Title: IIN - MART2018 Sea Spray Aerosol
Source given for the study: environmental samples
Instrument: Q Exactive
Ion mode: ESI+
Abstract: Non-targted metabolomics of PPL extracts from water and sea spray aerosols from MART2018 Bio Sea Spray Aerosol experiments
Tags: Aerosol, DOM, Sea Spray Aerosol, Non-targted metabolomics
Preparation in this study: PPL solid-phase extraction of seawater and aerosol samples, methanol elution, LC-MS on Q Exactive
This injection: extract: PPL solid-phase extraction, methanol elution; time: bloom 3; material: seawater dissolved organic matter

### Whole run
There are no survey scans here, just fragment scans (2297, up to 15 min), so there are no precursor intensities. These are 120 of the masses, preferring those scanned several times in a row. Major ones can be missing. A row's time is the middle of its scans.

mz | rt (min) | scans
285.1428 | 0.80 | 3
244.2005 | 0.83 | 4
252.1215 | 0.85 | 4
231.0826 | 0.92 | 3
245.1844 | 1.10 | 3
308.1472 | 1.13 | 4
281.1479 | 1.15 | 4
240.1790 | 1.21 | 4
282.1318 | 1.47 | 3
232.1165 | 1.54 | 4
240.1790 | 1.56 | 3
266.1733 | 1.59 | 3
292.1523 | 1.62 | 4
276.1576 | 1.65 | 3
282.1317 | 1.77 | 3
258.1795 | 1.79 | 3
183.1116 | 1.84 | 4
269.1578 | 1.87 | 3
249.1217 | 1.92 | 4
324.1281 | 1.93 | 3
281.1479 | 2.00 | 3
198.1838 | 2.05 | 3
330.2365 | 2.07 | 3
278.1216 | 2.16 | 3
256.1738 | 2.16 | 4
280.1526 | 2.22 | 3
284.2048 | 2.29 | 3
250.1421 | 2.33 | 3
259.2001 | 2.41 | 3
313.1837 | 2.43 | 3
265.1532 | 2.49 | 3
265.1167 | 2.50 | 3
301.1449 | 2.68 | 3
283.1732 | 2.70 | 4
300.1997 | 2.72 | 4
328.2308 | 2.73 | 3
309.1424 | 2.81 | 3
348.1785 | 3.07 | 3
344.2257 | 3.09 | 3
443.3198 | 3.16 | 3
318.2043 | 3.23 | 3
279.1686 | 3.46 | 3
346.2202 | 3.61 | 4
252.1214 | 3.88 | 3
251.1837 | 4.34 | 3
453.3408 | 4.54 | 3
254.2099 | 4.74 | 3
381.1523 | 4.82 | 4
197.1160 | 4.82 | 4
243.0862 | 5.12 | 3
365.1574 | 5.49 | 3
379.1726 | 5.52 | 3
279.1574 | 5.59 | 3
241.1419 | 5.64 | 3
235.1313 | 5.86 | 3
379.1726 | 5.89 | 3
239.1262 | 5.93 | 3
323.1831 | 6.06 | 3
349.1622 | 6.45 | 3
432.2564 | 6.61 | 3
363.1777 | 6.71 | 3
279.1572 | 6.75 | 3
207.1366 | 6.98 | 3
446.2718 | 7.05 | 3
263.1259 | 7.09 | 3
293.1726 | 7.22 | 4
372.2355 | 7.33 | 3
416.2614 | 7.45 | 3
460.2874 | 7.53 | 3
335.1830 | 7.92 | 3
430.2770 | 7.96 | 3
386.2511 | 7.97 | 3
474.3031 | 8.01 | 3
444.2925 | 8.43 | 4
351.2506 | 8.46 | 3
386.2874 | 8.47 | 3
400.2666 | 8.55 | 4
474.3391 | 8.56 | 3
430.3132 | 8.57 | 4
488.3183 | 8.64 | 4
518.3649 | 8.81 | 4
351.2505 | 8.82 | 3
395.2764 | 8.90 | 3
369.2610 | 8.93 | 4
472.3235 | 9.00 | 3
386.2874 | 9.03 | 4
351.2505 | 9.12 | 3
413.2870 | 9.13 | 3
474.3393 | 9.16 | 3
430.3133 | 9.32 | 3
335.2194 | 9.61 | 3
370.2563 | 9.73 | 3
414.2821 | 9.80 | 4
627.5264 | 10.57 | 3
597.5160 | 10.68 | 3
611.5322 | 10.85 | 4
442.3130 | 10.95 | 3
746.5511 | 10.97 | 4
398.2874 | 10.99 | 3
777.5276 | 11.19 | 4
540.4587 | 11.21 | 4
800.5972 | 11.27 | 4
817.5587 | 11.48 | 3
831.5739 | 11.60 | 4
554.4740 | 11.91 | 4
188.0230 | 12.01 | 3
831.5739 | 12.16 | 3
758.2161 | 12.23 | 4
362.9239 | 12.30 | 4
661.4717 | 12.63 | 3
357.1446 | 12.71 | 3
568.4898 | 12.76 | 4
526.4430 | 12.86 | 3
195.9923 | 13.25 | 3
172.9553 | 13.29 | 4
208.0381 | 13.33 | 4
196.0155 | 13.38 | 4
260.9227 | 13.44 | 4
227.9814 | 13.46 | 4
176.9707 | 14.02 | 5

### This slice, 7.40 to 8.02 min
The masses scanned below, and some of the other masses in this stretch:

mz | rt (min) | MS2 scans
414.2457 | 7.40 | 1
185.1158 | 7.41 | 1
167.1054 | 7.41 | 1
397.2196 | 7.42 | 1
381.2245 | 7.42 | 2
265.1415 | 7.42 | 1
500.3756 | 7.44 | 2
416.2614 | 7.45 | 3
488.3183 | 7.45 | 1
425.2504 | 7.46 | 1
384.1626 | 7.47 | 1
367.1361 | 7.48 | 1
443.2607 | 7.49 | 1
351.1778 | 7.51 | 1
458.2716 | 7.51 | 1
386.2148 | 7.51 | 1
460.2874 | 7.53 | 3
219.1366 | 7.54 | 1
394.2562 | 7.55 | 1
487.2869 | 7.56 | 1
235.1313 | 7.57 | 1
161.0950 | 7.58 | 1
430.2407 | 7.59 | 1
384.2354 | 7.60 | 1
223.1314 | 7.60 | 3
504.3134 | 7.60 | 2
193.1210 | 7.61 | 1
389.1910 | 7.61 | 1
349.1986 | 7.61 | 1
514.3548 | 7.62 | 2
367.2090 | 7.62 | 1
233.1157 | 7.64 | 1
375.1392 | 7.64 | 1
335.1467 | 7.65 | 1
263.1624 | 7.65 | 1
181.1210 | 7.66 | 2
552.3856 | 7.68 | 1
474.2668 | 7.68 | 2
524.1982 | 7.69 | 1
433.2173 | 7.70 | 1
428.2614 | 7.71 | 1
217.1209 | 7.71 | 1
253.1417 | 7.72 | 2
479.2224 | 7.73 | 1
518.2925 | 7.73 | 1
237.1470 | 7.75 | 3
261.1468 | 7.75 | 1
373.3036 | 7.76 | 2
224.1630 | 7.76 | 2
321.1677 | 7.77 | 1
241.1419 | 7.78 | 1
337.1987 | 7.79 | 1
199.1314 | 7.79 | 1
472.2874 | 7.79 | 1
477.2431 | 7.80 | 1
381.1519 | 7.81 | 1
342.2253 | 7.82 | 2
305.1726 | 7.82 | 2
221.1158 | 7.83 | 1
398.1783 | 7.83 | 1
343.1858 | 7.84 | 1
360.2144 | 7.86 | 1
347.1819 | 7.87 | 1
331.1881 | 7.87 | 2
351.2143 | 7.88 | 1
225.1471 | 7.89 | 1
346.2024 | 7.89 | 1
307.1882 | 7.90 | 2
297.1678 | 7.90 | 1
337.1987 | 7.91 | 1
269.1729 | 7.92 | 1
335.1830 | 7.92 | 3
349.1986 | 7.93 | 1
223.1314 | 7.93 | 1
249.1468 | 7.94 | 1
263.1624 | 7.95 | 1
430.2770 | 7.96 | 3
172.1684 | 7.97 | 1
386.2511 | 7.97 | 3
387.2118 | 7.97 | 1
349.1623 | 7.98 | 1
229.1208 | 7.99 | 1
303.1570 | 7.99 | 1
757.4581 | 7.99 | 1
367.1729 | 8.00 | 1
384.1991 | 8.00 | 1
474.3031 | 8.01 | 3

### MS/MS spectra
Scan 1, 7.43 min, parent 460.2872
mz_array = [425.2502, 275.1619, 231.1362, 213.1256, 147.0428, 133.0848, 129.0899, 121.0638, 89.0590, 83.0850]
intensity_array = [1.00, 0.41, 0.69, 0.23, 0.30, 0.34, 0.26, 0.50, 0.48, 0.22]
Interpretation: Ion C23H42NO8+, likely [M+NH4]+ of C23H38O8; structure open. Class: Organooxygen compounds.
Peak formulas, by exact mass:
  83.0850 = C6H11+
  89.0590 = C4H9O2+
  121.0638 = C8H9O+
  129.0899 = C7H13O2+
  133.0848 = C6H13O3+
  147.0428 = C9H7O2+
  213.1256 = C15H17O+
  231.1362 = C15H19O2+
  425.2502 = C23H37O7+

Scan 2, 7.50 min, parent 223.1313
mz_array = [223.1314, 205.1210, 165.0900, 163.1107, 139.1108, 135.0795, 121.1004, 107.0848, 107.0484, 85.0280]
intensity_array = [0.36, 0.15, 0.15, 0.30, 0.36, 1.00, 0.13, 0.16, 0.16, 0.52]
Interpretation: Composition C13H19O3+; not identified further. May be an in-source fragment.
Peak formulas, by exact mass:
  85.0280 = C4H5O2+
  107.0484 = C7H7O+
  107.0848 = C8H11+
  121.1004 = C9H13+
  135.0795 = C9H11O+
  139.1108 = C9H15O+
  163.1107 = C11H15O+
  165.0900 = C10H13O2+
  205.1210 = C13H17O2+
  223.1314 = C13H19O3+ (precursor)

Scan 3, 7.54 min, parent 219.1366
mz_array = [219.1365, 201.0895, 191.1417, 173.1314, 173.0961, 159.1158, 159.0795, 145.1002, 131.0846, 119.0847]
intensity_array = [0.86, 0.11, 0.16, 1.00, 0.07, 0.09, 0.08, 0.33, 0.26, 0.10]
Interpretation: Composition C14H19O2+; not identified further.
Peak formulas, by exact mass:
  119.0847 = C9H11+
  131.0846 = C10H11+
  145.1002 = C11H13+
  159.0795 = C11H11O+
  159.1158 = C12H15+
  173.1314 = C13H17+
  191.1417 = C13H19O+
  219.1365 = C14H19O2+ (precursor)

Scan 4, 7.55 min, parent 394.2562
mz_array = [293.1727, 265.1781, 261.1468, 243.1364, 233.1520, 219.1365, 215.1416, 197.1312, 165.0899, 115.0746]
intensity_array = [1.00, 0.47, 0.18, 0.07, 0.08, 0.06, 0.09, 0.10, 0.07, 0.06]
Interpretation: Composition C22H36NO5+; not identified further. A better scan would help confirm this.
Peak formulas, by exact mass:
  115.0746 = C6H11O2+
  165.0899 = C10H13O2+
  197.1312 = C15H17+
  215.1416 = C15H19O+
  219.1365 = C14H19O2+
  233.1520 = C15H21O2+
  261.1468 = C16H21O3+
  265.1781 = C16H25O3+
  293.1727 = C17H25O4+

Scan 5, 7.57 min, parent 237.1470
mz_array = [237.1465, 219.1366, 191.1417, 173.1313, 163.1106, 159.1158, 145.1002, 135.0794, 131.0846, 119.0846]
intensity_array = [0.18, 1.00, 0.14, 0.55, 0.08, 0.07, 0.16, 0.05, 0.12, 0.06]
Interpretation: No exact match. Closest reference: parthenolide, C=C1C(=O)OC2C1CCC(C)=CCCC1(C)OC21 ([M+H]+ 249.1485), shifted by -12.0000 (-C). Ion C14H21O3+, neutral C14H20O3. The scaffold is a hypothesis.
Peak formulas, by exact mass:
  119.0846 = C9H11+
  131.0846 = C10H11+
  135.0794 = C9H11O+
  145.1002 = C11H13+
  159.1158 = C12H15+
  163.1106 = C11H15O+
  173.1313 = C13H17+
  191.1417 = C13H19O+
  219.1366 = C14H19O2+
  237.1465 = C14H21O3+ (precursor)

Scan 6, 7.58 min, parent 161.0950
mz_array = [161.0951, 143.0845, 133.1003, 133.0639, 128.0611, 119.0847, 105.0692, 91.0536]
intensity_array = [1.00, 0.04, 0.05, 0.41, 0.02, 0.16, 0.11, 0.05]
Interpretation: Composition C11H13O+; not identified further.
Peak formulas, by exact mass:
  91.0536 = C7H7+
  105.0692 = C8H9+
  119.0847 = C9H11+
  133.0639 = C9H9O+
  133.1003 = C10H13+
  143.0845 = C11H11+
  161.0951 = C11H13O+ (precursor)

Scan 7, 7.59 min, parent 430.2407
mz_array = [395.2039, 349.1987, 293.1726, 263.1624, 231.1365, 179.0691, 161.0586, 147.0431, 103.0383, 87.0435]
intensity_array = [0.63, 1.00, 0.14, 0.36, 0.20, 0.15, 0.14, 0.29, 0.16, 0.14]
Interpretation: Ion C21H36NO8+, likely [M+NH4]+ of C21H32O8; structure open.
Peak formulas, by exact mass:
  87.0435 = C4H7O2+
  103.0383 = C4H7O3+
  147.0431 = C9H7O2+
  161.0586 = C10H9O2+
  179.0691 = C10H11O3+
  231.1365 = C15H19O2+
  263.1624 = C16H23O3+
  293.1726 = C17H25O4+
  349.1987 = C20H29O5+
  395.2039 = C21H31O7+

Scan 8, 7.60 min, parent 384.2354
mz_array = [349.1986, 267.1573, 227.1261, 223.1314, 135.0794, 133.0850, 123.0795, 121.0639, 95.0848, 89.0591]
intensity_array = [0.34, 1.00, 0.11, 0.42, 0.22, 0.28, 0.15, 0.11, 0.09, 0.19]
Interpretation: Ion C20H34NO6+, likely [M+NH4]+ of C20H30O6; structure open.
Peak formulas, by exact mass:
  89.0591 = C4H9O2+
  95.0848 = C7H11+
  121.0639 = C8H9O+
  123.0795 = C8H11O+
  133.0850 = C6H13O3+
  135.0794 = C9H11O+
  223.1314 = C13H19O3+
  227.1261 = C12H19O4+
  267.1573 = C15H23O4+
  349.1986 = C20H29O5+

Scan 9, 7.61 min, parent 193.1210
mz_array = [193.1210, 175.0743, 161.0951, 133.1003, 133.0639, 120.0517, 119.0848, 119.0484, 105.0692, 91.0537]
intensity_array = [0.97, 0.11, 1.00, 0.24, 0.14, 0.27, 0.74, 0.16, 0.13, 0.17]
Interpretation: Composition C12H17O2+; not identified further.
Peak formulas, by exact mass:
  91.0537 = C7H7+
  105.0692 = C8H9+
  119.0484 = C8H7O+
  119.0848 = C9H11+
  133.0639 = C9H9O+
  133.1003 = C10H13+
  161.0951 = C11H13O+
  193.1210 = C12H17O2+ (precursor)

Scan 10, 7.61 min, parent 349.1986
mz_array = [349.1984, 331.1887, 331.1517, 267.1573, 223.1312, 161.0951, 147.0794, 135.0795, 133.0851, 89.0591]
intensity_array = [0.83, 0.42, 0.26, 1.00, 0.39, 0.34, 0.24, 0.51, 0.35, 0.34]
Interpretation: Appears at about the same time as scan 8, and the two masses fit one molecule, C20H30O6, as [M+NH4]+ there and [M+H-H2O]+ here. The ion is then C20H29O5+.
Peak formulas, by exact mass:
  135.0795 = C9H11O+
  147.0794 = C10H11O+
  161.0951 = C11H13O+
  223.1312 = C13H19O3+
  267.1573 = C15H23O4+
  331.1887 = C20H27O4+
  349.1984 = C20H29O5+ (precursor)

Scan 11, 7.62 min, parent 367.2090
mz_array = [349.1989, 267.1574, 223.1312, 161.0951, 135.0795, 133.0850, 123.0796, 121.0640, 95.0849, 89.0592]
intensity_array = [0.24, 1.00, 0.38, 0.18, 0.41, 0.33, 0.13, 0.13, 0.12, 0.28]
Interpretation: Appears at about the same time as scan 8, and together they fit one molecule, C20H30O6, as [M+NH4]+ there and [M+H]+ here. The ion is then C20H31O6+.
Peak formulas, by exact mass:
  89.0592 = C4H9O2+
  95.0849 = C7H11+
  121.0640 = C8H9O+
  123.0796 = C8H11O+
  133.0850 = C6H13O3+
  135.0795 = C9H11O+
  161.0951 = C11H13O+
  223.1312 = C13H19O3+
  267.1574 = C15H23O4+
  349.1989 = C20H29O5+

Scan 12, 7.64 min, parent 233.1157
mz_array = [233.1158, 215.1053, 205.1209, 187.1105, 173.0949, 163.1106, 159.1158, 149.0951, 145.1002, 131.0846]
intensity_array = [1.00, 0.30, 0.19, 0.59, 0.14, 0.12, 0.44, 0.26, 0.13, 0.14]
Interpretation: Level 3: related to the [M+H-H2O]+ ion of Psilostachyin B, C=C1C(=O)OC2C1CCC(C)=C1CCC(=O)OC12C, with -C (-12.0000 Da). That gives C14H17O3+. Treat the relationship as a lead only.
Peak formulas, by exact mass:
  131.0846 = C10H11+
  145.1002 = C11H13+
  149.0951 = C10H13O+
  159.1158 = C12H15+
  163.1106 = C11H15O+
  173.0949 = C12H13O+
  187.1105 = C13H15O+
  205.1209 = C13H17O2+
  215.1053 = C14H15O2+
  233.1158 = C14H17O3+ (precursor)

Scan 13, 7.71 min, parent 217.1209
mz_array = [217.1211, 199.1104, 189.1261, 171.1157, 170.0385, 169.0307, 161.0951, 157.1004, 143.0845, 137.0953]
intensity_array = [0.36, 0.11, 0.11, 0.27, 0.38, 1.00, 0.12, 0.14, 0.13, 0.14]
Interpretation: Composition C14H17O2+; not identified further.

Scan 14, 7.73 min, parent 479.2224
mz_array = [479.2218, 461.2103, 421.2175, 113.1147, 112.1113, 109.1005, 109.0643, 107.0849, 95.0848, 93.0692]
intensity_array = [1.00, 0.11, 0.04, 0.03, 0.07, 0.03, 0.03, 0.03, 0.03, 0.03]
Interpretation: By mass alone: 112.1113 C7H14N+, 109.1005 C8H13+, 109.0643 C7H9O+, 107.0849 C8H11+, 95.0848 C7H11+, 93.0692 C7H9+.

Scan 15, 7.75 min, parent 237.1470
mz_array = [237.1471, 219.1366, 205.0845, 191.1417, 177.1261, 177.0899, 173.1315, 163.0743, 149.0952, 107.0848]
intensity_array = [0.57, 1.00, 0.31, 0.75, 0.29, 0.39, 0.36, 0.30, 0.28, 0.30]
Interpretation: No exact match. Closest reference: Damsin, C=C1C(=O)OC2C1CCC(C)C1CCC(=O)C12C ([M+H]+ 249.1485), shifted by -12.0000 (-C). Formula C14H20O3, [M+H]+. Treat the relationship as a lead only.
Peak formulas, by exact mass:
  107.0848 = C8H11+
  149.0952 = C10H13O+
  163.0743 = C10H11O2+
  173.1315 = C13H17+
  177.0899 = C11H13O2+
  177.1261 = C12H17O+
  191.1417 = C13H19O+
  219.1366 = C14H19O2+
  237.1471 = C14H21O3+ (precursor)

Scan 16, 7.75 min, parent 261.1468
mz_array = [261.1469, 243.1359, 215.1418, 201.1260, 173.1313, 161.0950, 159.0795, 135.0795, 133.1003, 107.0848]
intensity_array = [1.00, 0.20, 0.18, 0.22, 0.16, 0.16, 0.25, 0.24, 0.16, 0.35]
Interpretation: Composition C16H21O3+; not identified further.
Peak formulas, by exact mass:
  107.0848 = C8H11+
  133.1003 = C10H13+
  135.0795 = C9H11O+
  159.0795 = C11H11O+
  161.0950 = C11H13O+
  173.1313 = C13H17+
  201.1260 = C14H17O+
  215.1418 = C15H19O+
  243.1359 = C16H19O2+
  261.1469 = C16H21O3+ (precursor)

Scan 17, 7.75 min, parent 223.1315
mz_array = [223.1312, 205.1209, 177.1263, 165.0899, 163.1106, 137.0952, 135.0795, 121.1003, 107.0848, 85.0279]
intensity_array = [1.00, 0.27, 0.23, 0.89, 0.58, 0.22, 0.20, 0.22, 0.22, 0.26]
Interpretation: Composition C13H19O3+; not identified further.
Peak formulas, by exact mass:
  85.0279 = C4H5O2+
  107.0848 = C8H11+
  121.1003 = C9H13+
  135.0795 = C9H11O+
  137.0952 = C9H13O+
  163.1106 = C11H15O+
  165.0899 = C10H13O2+
  177.1263 = C12H17O+
  205.1209 = C13H17O2+
  223.1312 = C13H19O3+ (precursor)

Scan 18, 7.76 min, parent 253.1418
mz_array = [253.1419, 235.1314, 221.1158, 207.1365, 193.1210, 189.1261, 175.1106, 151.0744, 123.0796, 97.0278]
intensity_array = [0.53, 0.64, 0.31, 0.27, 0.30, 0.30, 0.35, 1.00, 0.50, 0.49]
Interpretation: Ion C14H21O4+, likely [M+H]+ of C14H20O4; structure open.
Peak formulas, by exact mass:
  97.0278 = C5H5O2+
  123.0796 = C8H11O+
  151.0744 = C9H11O2+
  175.1106 = C12H15O+
  189.1261 = C13H17O+
  193.1210 = C12H17O2+
  207.1365 = C13H19O2+
  221.1158 = C13H17O3+
  235.1314 = C14H19O3+
  253.1419 = C14H21O4+ (precursor)

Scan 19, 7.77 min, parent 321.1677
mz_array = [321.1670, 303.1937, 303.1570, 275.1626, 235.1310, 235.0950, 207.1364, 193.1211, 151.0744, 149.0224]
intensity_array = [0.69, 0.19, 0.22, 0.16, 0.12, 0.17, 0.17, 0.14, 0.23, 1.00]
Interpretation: Composition C18H25O5+; not identified further.
Peak formulas, by exact mass:
  149.0224 = C8H5O3+
  151.0744 = C9H11O2+
  193.1211 = C12H17O2+
  207.1364 = C13H19O2+
  235.0950 = C13H15O4+
  235.1310 = C14H19O3+
  275.1626 = C17H23O3+
  303.1570 = C18H23O4+
  321.1670 = C18H25O5+ (precursor)

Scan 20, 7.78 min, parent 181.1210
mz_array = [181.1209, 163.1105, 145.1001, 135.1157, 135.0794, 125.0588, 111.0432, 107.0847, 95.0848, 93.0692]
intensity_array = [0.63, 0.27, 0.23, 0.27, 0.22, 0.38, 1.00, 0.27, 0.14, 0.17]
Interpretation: Composition C11H17O2+; not identified further.
Peak formulas, by exact mass:
  93.0692 = C7H9+
  95.0848 = C7H11+
  107.0847 = C8H11+
  111.0432 = C6H7O2+
  125.0588 = C7H9O2+
  135.0794 = C9H11O+
  135.1157 = C10H15+
  145.1001 = C11H13+
  163.1105 = C11H15O+
  181.1209 = C11H17O2+ (precursor)

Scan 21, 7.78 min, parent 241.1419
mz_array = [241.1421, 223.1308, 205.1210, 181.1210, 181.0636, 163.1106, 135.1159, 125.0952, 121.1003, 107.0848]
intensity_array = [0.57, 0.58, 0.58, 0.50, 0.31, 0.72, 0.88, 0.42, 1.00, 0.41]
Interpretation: Ion C13H21O4+, likely [M+H]+ of C13H20O4; structure open.
Peak formulas, by exact mass:
  107.0848 = C8H11+
  121.1003 = C9H13+
  125.0952 = C8H13O+
  135.1159 = C10H15+
  163.1106 = C11H15O+
  181.1210 = C11H17O2+
  205.1210 = C13H17O2+
  223.1308 = C13H19O3+
  241.1421 = C13H21O4+ (precursor)

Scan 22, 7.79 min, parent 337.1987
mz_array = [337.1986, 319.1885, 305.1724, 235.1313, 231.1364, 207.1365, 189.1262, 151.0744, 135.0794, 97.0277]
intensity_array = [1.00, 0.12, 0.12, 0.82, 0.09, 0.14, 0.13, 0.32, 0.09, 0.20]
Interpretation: Composition C19H29O5+; not identified further.
Peak formulas, by exact mass:
  97.0277 = C5H5O2+
  135.0794 = C9H11O+
  151.0744 = C9H11O2+
  189.1262 = C13H17O+
  207.1365 = C13H19O2+
  231.1364 = C15H19O2+
  235.1313 = C14H19O3+
  305.1724 = C18H25O4+
  319.1885 = C19H27O4+
  337.1986 = C19H29O5+ (precursor)

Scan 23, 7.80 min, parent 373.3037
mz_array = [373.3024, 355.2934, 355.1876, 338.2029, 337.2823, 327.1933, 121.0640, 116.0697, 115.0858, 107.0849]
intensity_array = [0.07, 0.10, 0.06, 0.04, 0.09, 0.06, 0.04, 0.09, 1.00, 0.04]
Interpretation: Ion C20H41N2O4+, likely [M+H]+ of C20H40N2O4; structure open. Class: Carboxylic acids and derivatives.
Peak formulas, by exact mass:
  107.0849 = C8H11+
  115.0858 = C5H11N2O+
  116.0697 = C5H10NO2+
  121.0640 = C8H9O+
  337.2823 = C20H37N2O2+
  355.2934 = C20H39N2O3+
  373.3024 = C20H41N2O4+ (precursor)

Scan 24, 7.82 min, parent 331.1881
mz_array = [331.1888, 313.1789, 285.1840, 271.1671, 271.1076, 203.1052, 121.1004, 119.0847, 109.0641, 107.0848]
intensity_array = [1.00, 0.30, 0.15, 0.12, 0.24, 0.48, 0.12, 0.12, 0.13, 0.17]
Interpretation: Composition C20H27O4+; not identified further.
Peak formulas, by exact mass:
  107.0848 = C8H11+
  109.0641 = C7H9O+
  119.0847 = C9H11+
  121.1004 = C9H13+
  203.1052 = C13H15O2+
  271.1671 = C18H23O2+
  285.1840 = C19H25O2+
  331.1888 = C20H27O4+ (precursor)

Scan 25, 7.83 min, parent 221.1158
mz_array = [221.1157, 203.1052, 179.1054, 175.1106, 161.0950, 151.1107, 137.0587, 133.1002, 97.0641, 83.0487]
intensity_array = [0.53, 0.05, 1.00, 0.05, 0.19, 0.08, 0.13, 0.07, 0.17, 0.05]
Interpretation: Composition C13H17O3+; not identified further.
Peak formulas, by exact mass:
  83.0487 = C5H7O+
  97.0641 = C6H9O+
  133.1002 = C10H13+
  137.0587 = C8H9O2+
  151.1107 = C10H15O+
  161.0950 = C11H13O+
  175.1106 = C12H15O+
  179.1054 = C11H15O2+
  203.1052 = C13H15O2+
  221.1157 = C13H17O3+ (precursor)

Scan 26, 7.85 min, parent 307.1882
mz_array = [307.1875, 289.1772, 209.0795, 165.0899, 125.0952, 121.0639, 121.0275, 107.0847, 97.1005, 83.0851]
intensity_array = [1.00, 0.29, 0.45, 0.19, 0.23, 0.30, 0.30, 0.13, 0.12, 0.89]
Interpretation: Composition C18H27O4+; not identified further.
Peak formulas, by exact mass:
  83.0851 = C6H11+
  97.1005 = C7H13+
  107.0847 = C8H11+
  121.0275 = C7H5O2+
  121.0639 = C8H9O+
  125.0952 = C8H13O+
  165.0899 = C10H13O2+
  209.0795 = C11H13O4+
  289.1772 = C18H25O3+
  307.1875 = C18H27O4+ (precursor)

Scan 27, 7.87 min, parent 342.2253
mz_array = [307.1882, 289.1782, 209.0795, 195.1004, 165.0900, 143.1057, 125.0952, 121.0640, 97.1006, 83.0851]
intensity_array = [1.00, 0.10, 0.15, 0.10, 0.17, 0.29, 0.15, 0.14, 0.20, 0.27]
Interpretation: Composition C18H32NO5+; not identified further.
Peak formulas, by exact mass:
  83.0851 = C6H11+
  97.1006 = C7H13+
  121.0640 = C8H9O+
  125.0952 = C8H13O+
  143.1057 = C8H15O2+
  165.0900 = C10H13O2+
  195.1004 = C11H15O3+
  289.1782 = C18H25O3+
  307.1882 = C18H27O4+

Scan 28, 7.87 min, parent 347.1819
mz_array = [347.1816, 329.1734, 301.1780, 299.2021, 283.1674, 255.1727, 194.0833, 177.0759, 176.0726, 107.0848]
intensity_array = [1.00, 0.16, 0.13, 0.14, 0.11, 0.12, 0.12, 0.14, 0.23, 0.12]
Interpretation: Best ion formula, uncertain: C20H27O5+.
Peak formulas, by exact mass:
  107.0848 = C8H11+
  255.1727 = C18H23O+
  283.1674 = C19H23O2+
  301.1780 = C19H25O3+
  329.1734 = C20H25O4+
  347.1816 = C20H27O5+ (precursor)

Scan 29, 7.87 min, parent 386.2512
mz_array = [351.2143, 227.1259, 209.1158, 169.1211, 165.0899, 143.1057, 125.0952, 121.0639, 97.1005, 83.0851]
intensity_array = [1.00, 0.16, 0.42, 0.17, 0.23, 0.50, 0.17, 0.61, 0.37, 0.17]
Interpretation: Composition C20H36NO6+; not identified further.
Peak formulas, by exact mass:
  83.0851 = C6H11+
  97.1005 = C7H13+
  121.0639 = C8H9O+
  125.0952 = C8H13O+
  143.1057 = C8H15O2+
  165.0899 = C10H13O2+
  169.1211 = C10H17O2+
  209.1158 = C12H17O3+
  227.1259 = C12H19O4+
  351.2143 = C20H31O5+

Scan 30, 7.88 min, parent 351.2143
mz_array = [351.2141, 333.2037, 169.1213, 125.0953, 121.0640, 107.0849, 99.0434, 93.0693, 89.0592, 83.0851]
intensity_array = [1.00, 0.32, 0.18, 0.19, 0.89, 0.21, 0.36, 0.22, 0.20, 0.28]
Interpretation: Composition C20H31O5+; not identified further.
Peak formulas, by exact mass:
  83.0851 = C6H11+
  93.0693 = C7H9+
  99.0434 = C5H7O2+
  107.0849 = C8H11+
  121.0640 = C8H9O+
  125.0953 = C8H13O+
  169.1213 = C10H17O2+
  333.2037 = C20H29O4+
  351.2141 = C20H31O5+ (precursor)

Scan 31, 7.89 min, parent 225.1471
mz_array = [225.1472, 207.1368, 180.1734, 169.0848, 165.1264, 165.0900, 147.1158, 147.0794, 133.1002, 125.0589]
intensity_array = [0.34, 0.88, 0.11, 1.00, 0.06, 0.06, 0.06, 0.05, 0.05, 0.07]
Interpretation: Ion C13H21O3+, likely [M+H]+ of C13H20O3; structure open.
Peak formulas, by exact mass:
  125.0589 = C7H9O2+
  133.1002 = C10H13+
  147.0794 = C10H11O+
  147.1158 = C11H15+
  165.0900 = C10H13O2+
  165.1264 = C11H17O+
  169.0848 = C9H13O3+
  207.1368 = C13H19O2+
  225.1472 = C13H21O3+ (precursor)

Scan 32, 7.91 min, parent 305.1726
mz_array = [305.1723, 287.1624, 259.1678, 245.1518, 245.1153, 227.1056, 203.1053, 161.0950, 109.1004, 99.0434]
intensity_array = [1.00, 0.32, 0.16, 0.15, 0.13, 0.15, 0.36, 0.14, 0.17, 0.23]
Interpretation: Composition C18H25O4+; not identified further.
Peak formulas, by exact mass:
  99.0434 = C5H7O2+
  109.1004 = C8H13+
  161.0950 = C11H13O+
  203.1053 = C13H15O2+
  227.1056 = C15H15O2+
  245.1153 = C15H17O3+
  245.1518 = C16H21O2+
  259.1678 = C17H23O2+
  287.1624 = C18H23O3+
  305.1723 = C18H25O4+ (precursor)

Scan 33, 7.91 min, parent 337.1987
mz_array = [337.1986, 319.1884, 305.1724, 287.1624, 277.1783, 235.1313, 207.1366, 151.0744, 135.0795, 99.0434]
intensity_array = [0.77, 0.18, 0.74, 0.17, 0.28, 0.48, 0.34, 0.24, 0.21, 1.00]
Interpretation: Composition C19H29O5+; not identified further.
Peak formulas, by exact mass:
  99.0434 = C5H7O2+
  135.0795 = C9H11O+
  151.0744 = C9H11O2+
  207.1366 = C13H19O2+
  235.1313 = C14H19O3+
  277.1783 = C17H25O3+
  287.1624 = C18H23O3+
  305.1724 = C18H25O4+
  319.1884 = C19H27O4+
  337.1986 = C19H29O5+ (precursor)

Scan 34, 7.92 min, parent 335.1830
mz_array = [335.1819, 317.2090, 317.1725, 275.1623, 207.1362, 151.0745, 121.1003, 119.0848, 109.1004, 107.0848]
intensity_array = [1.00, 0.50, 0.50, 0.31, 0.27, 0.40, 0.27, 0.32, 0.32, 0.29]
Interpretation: Composition C19H27O5+; not identified further.
Peak formulas, by exact mass:
  107.0848 = C8H11+
  109.1004 = C8H13+
  119.0848 = C9H11+
  121.1003 = C9H13+
  151.0745 = C9H11O2+
  207.1362 = C13H19O2+
  275.1623 = C17H23O3+
  317.1725 = C19H25O4+
  335.1819 = C19H27O5+ (precursor)

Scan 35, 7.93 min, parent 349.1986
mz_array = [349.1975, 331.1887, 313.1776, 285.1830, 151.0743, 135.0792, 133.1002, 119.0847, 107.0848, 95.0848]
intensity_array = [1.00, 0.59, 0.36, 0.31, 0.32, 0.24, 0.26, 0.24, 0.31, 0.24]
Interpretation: Composition C20H29O5+; not identified further.
Peak formulas, by exact mass:
  95.0848 = C7H11+
  107.0848 = C8H11+
  119.0847 = C9H11+
  133.1002 = C10H13+
  135.0792 = C9H11O+
  151.0743 = C9H11O2+
  285.1830 = C19H25O2+
  313.1776 = C20H25O3+
  331.1887 = C20H27O4+
  349.1975 = C20H29O5+ (precursor)

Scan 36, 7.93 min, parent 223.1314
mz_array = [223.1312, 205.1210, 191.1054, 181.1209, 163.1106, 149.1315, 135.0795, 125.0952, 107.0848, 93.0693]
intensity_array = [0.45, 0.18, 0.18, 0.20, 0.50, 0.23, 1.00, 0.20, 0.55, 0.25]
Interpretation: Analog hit: Eremofortin B | CC(C)=C1CC2(C)C(=CC1=O)C1OC1C(O)C2C | [M+H]+ | delta -26.0157 | -C2H2. Likely C13H18O3, observed as [M+H]+. The formula is firmer than the structure.
Peak formulas, by exact mass:
  93.0693 = C7H9+
  107.0848 = C8H11+
  125.0952 = C8H13O+
  135.0795 = C9H11O+
  149.1315 = C11H17+
  163.1106 = C11H15O+
  191.1054 = C12H15O2+
  205.1210 = C13H17O2+
  223.1312 = C13H19O3+ (precursor)

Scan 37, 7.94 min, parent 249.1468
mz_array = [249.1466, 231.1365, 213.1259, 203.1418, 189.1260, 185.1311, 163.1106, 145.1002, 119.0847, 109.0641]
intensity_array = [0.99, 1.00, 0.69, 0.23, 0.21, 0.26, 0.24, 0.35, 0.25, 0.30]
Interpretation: Composition C15H21O3+; not identified further. Class: Prenol lipids.
Peak formulas, by exact mass:
  109.0641 = C7H9O+
  119.0847 = C9H11+
  145.1002 = C11H13+
  163.1106 = C11H15O+
  185.1311 = C14H17+
  189.1260 = C13H17O+
  203.1418 = C14H19O+
  213.1259 = C15H17O+
  231.1365 = C15H19O2+
  249.1466 = C15H21O3+ (precursor)

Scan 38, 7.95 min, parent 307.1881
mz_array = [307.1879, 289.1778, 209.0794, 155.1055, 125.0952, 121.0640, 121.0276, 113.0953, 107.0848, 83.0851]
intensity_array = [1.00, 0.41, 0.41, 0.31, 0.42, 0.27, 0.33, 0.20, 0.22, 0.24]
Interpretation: Composition C18H27O4+; not identified further.
Peak formulas, by exact mass:
  83.0851 = C6H11+
  107.0848 = C8H11+
  113.0953 = C7H13O+
  121.0276 = C7H5O2+
  121.0640 = C8H9O+
  125.0952 = C8H13O+
  155.1055 = C9H15O2+
  209.0794 = C11H13O4+
  289.1778 = C18H25O3+
  307.1879 = C18H27O4+ (precursor)

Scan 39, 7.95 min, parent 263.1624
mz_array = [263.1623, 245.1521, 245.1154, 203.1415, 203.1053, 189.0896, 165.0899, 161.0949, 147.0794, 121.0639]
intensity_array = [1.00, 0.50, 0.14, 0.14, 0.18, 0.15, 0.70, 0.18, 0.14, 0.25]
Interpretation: Composition C16H23O3+; not identified further.
Peak formulas, by exact mass:
  121.0639 = C8H9O+
  147.0794 = C10H11O+
  161.0949 = C11H13O+
  165.0899 = C10H13O2+
  189.0896 = C12H13O2+
  203.1053 = C13H15O2+
  203.1415 = C14H19O+
  245.1521 = C16H21O2+
  263.1623 = C16H23O3+ (precursor)

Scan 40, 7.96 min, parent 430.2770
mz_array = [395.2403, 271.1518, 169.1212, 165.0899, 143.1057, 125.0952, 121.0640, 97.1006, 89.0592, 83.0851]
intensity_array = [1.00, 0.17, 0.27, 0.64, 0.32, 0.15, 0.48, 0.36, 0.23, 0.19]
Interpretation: Ion C22H40NO7+, likely [M+NH4]+ of C22H36O7; structure open.
Peak formulas, by exact mass:
  83.0851 = C6H11+
  89.0592 = C4H9O2+
  97.1006 = C7H13+
  121.0640 = C8H9O+
  125.0952 = C8H13O+
  143.1057 = C8H15O2+
  165.0899 = C10H13O2+
  169.1212 = C10H17O2+
  271.1518 = C14H23O5+
  395.2403 = C22H35O6+

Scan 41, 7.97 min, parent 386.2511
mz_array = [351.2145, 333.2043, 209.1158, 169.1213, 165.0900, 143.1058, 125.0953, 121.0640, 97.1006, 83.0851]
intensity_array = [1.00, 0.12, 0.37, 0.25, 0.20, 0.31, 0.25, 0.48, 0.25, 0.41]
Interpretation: Ion C20H36NO6+, likely [M+NH4]+ of C20H32O6; structure open.
Peak formulas, by exact mass:
  83.0851 = C6H11+
  97.1006 = C7H13+
  121.0640 = C8H9O+
  125.0953 = C8H13O+
  143.1058 = C8H15O2+
  165.0900 = C10H13O2+
  169.1213 = C10H17O2+
  209.1158 = C12H17O3+
  333.2043 = C20H29O4+
  351.2145 = C20H31O5+

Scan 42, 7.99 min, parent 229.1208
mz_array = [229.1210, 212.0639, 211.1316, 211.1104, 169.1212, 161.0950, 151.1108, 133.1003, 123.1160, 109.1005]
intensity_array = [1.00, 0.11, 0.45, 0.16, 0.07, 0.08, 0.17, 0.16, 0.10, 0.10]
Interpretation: Composition C15H17O2+; not identified further.

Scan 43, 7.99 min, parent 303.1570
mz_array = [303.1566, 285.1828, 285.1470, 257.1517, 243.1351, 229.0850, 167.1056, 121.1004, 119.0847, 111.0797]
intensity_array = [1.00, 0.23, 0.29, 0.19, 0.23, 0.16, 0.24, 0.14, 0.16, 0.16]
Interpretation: Composition C18H23O4+; not identified further.
Peak formulas, by exact mass:
  111.0797 = C7H11O+
  119.0847 = C9H11+
  121.1004 = C9H13+
  167.1056 = C10H15O2+
  229.0850 = C14H13O3+
  257.1517 = C17H21O2+
  285.1470 = C18H21O3+
  303.1566 = C18H23O4+ (precursor)

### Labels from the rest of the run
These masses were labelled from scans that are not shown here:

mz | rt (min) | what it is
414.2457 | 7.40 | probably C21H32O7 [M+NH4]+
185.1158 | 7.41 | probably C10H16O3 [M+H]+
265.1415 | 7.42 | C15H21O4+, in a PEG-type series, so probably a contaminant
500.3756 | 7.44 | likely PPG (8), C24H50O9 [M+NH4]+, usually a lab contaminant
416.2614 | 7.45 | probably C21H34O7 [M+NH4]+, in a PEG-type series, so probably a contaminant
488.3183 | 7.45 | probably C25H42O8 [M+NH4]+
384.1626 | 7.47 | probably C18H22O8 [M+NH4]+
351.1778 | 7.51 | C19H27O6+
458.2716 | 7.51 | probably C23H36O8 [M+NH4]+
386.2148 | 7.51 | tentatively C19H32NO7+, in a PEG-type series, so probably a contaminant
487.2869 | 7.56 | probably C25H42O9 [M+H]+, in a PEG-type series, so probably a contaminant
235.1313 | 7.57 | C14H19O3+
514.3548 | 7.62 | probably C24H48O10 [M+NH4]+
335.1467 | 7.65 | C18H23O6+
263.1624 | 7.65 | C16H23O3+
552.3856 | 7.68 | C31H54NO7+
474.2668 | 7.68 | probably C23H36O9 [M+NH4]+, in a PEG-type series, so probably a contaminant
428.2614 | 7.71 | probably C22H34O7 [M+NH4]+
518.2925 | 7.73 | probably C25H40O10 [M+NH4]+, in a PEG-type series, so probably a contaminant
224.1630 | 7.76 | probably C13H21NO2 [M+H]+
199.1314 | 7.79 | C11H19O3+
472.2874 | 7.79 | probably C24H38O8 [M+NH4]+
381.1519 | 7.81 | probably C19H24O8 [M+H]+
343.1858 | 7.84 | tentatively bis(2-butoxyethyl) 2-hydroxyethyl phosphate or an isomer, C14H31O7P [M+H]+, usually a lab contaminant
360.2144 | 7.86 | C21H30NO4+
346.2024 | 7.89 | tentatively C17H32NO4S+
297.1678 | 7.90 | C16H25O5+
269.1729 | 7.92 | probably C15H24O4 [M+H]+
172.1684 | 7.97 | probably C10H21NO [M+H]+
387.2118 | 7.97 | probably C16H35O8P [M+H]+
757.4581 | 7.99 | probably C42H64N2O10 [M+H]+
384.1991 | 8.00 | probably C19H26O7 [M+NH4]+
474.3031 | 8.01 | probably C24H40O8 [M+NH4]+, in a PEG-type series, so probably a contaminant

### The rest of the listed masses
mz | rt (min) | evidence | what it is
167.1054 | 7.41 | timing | probably [M+H-H2O]+ of the molecule that gives 185.1158 (C10H16O3)
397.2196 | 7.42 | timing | probably [M+H]+ of the molecule that gives 414.2457 (C21H32O7)
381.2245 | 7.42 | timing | probably [M+H-H2O]+ of the molecule that gives 416.2614 (C21H34O7), in a PEG-type series, so probably a contaminant
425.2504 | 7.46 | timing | probably [M+H-H2O]+ of the molecule that gives 460.2874 (C23H38O8), in a PEG-type series, so probably a contaminant
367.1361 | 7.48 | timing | probably [M+H]+ of the molecule that gives 384.1626 (C18H22O8)
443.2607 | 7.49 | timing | probably [M+H]+ of the molecule that gives 460.2874 (C23H38O8), in a PEG-type series, so probably a contaminant
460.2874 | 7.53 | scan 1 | probably C23H38O8 [M+NH4]+, in a PEG-type series, so probably a contaminant
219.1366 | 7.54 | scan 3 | C14H19O2+
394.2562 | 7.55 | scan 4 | probably C22H36NO5+
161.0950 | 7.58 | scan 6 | C11H13O+
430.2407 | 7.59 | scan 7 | probably C21H32O8 [M+NH4]+, in a PEG-type series, so probably a contaminant
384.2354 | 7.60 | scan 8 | probably C20H30O6 [M+NH4]+
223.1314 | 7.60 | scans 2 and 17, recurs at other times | C13H19O3+ (perhaps background, or a peak's tail)
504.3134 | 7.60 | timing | probably [M+NH4]+ of the molecule that gives 487.2869 (C25H42O9), in a PEG-type series, so probably a contaminant
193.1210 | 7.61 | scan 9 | C12H17O2+
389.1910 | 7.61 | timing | probably [M+Na]+ of the molecule that gives 384.2354 (C20H30O6)
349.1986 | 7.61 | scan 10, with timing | probably [M+H-H2O]+ of the molecule that gives 384.2354 (C20H30O6)
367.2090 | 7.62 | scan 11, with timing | probably [M+H]+ of the molecule that gives 384.2354 (C20H30O6)
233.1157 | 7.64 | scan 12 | C14H17O3+
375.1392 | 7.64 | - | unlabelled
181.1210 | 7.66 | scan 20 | C11H17O2+
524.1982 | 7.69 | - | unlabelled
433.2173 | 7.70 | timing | probably [M+Na]+ of the molecule that gives 428.2614 (C22H34O7)
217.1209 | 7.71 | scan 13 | probably C14H17O2+
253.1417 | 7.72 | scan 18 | probably C14H20O4 [M+H]+
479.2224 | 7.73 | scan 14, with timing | probably [M+Na]+ of the molecule that gives 474.2668 (C23H36O9), in a PEG-type series, so probably a contaminant
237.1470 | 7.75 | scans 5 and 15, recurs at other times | probably C14H20O3 [M+H]+ (perhaps background, or a peak's tail)
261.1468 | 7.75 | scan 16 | C16H21O3+
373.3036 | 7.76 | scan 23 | probably C20H40N2O4 [M+H]+
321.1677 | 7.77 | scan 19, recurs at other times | C18H25O5+ (perhaps background, or a peak's tail)
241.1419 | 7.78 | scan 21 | probably C13H20O4 [M+H]+
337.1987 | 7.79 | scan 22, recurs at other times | C19H29O5+ (perhaps background, or a peak's tail)
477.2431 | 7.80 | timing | probably [M+Na]+ of the molecule that gives 472.2874 (C24H38O8)
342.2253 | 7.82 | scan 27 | C18H32NO5+, in a PEG-type series, so probably a contaminant
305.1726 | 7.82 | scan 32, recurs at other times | C18H25O4+ (perhaps background, or a peak's tail)
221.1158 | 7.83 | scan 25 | C13H17O3+, in a PEG-type series, so probably a contaminant
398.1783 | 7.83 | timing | probably [M+NH4]+ of the molecule that gives 381.1519 (C19H24O8)
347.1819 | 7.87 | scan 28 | tentatively C20H27O5+
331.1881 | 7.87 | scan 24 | C20H27O4+
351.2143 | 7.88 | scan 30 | C20H31O5+
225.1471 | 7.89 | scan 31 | probably C13H20O3 [M+H]+
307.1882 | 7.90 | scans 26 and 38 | C18H27O4+
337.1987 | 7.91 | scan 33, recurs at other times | C19H29O5+ (perhaps background, or a peak's tail)
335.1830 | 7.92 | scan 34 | C19H27O5+
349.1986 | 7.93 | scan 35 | C20H29O5+
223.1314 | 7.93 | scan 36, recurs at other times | probably C13H18O3 [M+H]+ (perhaps background, or a peak's tail)
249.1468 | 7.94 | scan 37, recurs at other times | C15H21O3+ (perhaps background, or a peak's tail)
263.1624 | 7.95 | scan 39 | C16H23O3+
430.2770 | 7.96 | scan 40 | probably C22H36O7 [M+NH4]+, in a PEG-type series, so probably a contaminant
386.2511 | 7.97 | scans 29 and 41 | probably C20H32O6 [M+NH4]+, in a PEG-type series, so probably a contaminant
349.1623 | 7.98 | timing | probably [M+H-H2O]+ of the molecule that gives 384.1991 (C19H26O7)
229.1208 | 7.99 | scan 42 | probably C15H17O2+
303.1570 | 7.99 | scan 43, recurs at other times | C18H23O4+ (perhaps background, or a peak's tail)
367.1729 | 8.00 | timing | probably [M+H]+ of the molecule that gives 384.1991 (C19H26O7)

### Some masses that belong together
- At 7.40 min, 2 masses probably come from one molecule, C21H32O7: 414.2457 [M+NH4]+ and 397.2196 [M+H]+.
- At 7.41 min, 2 masses probably come from one molecule, C10H16O3: 185.1158 [M+H]+ and 167.1054 [M+H-H2O]+.
- At 7.45 min, 2 masses probably come from one molecule, C21H34O7, in a PEG-type series, so probably a contaminant: 416.2614 [M+NH4]+ and 381.2245 [M+H-H2O]+.
- At 7.47 min, 2 masses probably come from one molecule, C18H22O8: 384.1626 [M+NH4]+ and 367.1361 [M+H]+.
- At 7.53 min, 3 masses probably come from one molecule, C23H38O8, in a PEG-type series, so probably a contaminant: 460.2874 [M+NH4]+, 443.2607 [M+H]+ and 425.2504 [M+H-H2O]+.
- At 7.56 min, 2 masses probably come from one molecule, C25H42O9, in a PEG-type series, so probably a contaminant: 487.2869 [M+H]+ and 504.3134 [M+NH4]+.
- At 7.60 min, 4 masses probably come from one molecule, C20H30O6: 384.2354 [M+NH4]+, 367.2090 [M+H]+, 389.1910 [M+Na]+ and 349.1986 [M+H-H2O]+.
- At 7.68 min, 2 masses probably come from one molecule, C23H36O9, in a PEG-type series, so probably a contaminant: 474.2668 [M+NH4]+ and 479.2224 [M+Na]+.
- At 7.71 min, 2 masses probably come from one molecule, C22H34O7: 428.2614 [M+NH4]+ and 433.2173 [M+Na]+.
- At 7.79 min, 2 masses probably come from one molecule, C24H38O8: 472.2874 [M+NH4]+ and 477.2431 [M+Na]+.
- At 7.81 min, 2 masses probably come from one molecule, C19H24O8: 381.1519 [M+H]+ and 398.1783 [M+NH4]+.
- At 8.00 min, 3 masses probably come from one molecule, C19H26O7: 384.1991 [M+NH4]+, 367.1729 [M+H]+ and 349.1623 [M+H-H2O]+.